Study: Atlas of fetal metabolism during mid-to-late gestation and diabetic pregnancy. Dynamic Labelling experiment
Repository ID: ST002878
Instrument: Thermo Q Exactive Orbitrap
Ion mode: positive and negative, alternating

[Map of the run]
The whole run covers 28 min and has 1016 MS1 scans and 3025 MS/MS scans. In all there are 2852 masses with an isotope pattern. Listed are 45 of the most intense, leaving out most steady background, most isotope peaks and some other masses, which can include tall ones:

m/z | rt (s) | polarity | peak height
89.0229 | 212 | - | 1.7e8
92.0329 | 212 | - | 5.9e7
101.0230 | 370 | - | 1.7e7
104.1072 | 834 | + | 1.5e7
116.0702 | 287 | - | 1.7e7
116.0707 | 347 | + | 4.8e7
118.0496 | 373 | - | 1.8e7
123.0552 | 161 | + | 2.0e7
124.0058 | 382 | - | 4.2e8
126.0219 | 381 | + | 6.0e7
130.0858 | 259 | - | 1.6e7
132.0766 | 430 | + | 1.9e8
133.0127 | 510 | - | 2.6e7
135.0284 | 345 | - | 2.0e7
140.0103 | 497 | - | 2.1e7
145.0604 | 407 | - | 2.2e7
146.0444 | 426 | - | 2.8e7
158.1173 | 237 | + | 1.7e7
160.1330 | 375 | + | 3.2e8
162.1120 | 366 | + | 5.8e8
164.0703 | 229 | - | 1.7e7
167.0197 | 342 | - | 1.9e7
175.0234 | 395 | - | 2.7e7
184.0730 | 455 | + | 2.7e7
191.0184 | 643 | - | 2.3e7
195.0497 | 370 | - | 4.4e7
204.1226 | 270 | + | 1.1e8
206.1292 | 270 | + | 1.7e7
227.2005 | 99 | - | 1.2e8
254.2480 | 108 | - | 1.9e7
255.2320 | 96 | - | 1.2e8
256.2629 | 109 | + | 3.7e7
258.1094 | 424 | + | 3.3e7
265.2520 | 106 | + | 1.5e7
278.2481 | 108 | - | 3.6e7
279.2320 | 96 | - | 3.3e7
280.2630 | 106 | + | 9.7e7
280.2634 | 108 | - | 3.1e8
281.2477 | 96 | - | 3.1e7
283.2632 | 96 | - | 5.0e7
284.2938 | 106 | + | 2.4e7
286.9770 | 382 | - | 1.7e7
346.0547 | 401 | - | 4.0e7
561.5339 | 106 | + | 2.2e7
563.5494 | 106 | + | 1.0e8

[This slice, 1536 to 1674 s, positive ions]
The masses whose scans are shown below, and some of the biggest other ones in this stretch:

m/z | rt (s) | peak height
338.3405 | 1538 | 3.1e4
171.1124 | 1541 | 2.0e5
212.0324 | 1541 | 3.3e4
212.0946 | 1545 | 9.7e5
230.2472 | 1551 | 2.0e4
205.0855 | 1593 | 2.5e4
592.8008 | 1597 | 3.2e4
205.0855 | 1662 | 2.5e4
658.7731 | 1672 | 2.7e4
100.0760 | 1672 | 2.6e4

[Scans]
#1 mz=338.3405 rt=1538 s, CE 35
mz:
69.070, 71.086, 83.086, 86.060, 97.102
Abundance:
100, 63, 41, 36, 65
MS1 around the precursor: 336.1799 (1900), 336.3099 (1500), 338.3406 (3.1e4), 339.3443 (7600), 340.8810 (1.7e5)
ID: The ion is C22H44NO+.
Peaks: m/z 69.070 C5H9+; m/z 71.086 C5H11+; m/z 83.086 C6H11+; m/z 86.060 C4H8NO+; m/z 97.102 C7H13+
Possible structures for C22H43NO [M+H]+ (probability): 7% 4-[(Z)-octadec-9-enyl]morpholine, CCCCCCCCC=CCCCCCCCCN1CCOCC1; 3% 2,3-dimethylicos-2-enamide, CCCCCCCCCCCCCCCCCC(C)=C(C)C(N)=O; 90% not listed

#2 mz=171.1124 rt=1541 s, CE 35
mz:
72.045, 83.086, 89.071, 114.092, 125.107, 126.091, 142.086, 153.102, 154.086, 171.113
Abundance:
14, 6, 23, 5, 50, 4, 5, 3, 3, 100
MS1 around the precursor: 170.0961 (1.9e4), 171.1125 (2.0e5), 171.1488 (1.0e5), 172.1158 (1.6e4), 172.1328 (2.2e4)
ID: The ion is C8H15N2O2+.
Peaks: m/z 72.045 C3H6NO+ (loss of C5H9NO); m/z 83.086 C6H11+ (loss of C2H4N2O2); m/z 89.071 C3H9N2O+ (loss of C5H6O); m/z 114.092 C6H12NO+ (loss of C2H3NO); m/z 125.107 C7H13N2+ (loss of CH2O2); m/z 126.091 C7H12NO+ (loss of CH3NO); m/z 142.086 C7H12NO2+ (loss of CH3N); m/z 153.102 C8H13N2O+ (loss of H2O); m/z 154.086 C8H12NO2+ (loss of NH3); m/z 171.113 C8H15N2O2+ precursor

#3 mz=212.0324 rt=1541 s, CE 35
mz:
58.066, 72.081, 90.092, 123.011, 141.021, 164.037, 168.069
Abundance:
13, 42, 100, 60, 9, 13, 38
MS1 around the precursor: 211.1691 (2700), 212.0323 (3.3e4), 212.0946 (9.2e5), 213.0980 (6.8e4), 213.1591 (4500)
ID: Small ions: 72.081 C4H10N+, 58.066 C3H8N+. The spectrum may be mixed.

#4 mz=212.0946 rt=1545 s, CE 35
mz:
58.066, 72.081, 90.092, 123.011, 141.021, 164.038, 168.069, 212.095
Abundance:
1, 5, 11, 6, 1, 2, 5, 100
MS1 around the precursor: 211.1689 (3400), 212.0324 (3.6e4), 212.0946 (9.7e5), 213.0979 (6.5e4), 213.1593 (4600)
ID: The ion is C7H18NO4S+. Class: Organic sulfonic acids and derivatives.
Peaks: m/z 58.066 C3H8N+; m/z 72.081 C4H10N+; m/z 90.092 C4H12NO+; m/z 123.011 C3H7O3S+ (loss of C4H11NO); m/z 141.021 C3H9O4S+ (loss of C4H9N); m/z 164.038 C5H10NO3S+; m/z 168.069 C5H14NO3S+ (loss of C2H4O); m/z 212.095 C7H18NO4S+ precursor

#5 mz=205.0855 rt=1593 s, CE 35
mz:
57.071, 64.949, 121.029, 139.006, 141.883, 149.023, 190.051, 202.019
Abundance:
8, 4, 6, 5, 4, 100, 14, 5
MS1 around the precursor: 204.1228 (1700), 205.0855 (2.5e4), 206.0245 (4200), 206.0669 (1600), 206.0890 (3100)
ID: Likely Monobutyl phthalate, CCCCOC(=O)c1ccccc1C(=O)O or a close isomer (C12H14O4, [M+H-H2O]+).
Peaks: m/z 57.071 C4H9+; m/z 121.029 C7H5O2+ (loss of C5H8O); m/z 149.023 C8H5O3+ (loss of C4H8)
Possible structures for C12H14O4 [M+H-H2O]+ (probability): 40% Monobutyl phthalate, CCCCOC(=O)c1ccccc1C(=O)O; 60% not listed

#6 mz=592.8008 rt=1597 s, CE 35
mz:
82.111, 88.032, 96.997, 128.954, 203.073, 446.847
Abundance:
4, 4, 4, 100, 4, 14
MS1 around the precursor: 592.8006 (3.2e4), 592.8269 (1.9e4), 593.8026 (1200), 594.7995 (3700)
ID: Reads as inorganic or metal-containing ion.

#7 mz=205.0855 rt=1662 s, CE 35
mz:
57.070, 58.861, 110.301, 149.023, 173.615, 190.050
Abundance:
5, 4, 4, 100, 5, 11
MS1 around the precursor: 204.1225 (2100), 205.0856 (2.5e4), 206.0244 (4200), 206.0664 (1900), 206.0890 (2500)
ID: The ion is C12H13O3+.
Peaks: m/z 57.070 C4H9+; m/z 149.023 C8H5O3+ (loss of C4H8)
Possible structures for C12H14O4 [M+H-H2O]+ (probability): 27% Monobutyl phthalate, CCCCOC(=O)c1ccccc1C(=O)O; 73% not listed

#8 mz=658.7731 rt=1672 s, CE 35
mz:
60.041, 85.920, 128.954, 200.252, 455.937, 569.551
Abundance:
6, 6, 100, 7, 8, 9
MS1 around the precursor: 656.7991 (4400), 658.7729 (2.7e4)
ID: Reads as inorganic or metal-containing ion.

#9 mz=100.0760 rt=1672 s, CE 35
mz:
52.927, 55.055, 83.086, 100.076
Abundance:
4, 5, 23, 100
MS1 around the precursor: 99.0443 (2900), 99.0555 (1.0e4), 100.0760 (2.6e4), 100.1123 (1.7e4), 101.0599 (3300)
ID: Best ion formula, uncertain: C5H10NO+. May be an in-source fragment.

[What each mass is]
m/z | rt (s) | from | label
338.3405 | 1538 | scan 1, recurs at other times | C22H44NO+ (perhaps background, or a peak's tail)
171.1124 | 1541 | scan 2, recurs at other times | C8H15N2O2+ (perhaps background, or a peak's tail)
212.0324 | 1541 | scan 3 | no label
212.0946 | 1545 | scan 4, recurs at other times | C7H18NO4S+ (perhaps background, or a peak's tail)
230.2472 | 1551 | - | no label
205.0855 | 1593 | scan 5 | likely Monobutyl phthalate or an isomer, C12H14O4 [M+H-H2O]+, usually a lab contaminant
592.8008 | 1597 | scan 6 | probably an inorganic or metal-containing ion
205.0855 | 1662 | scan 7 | C12H13O3+
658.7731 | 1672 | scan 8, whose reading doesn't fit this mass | no label
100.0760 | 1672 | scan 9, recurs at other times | tentatively C5H10NO+ (perhaps background, or a peak's tail)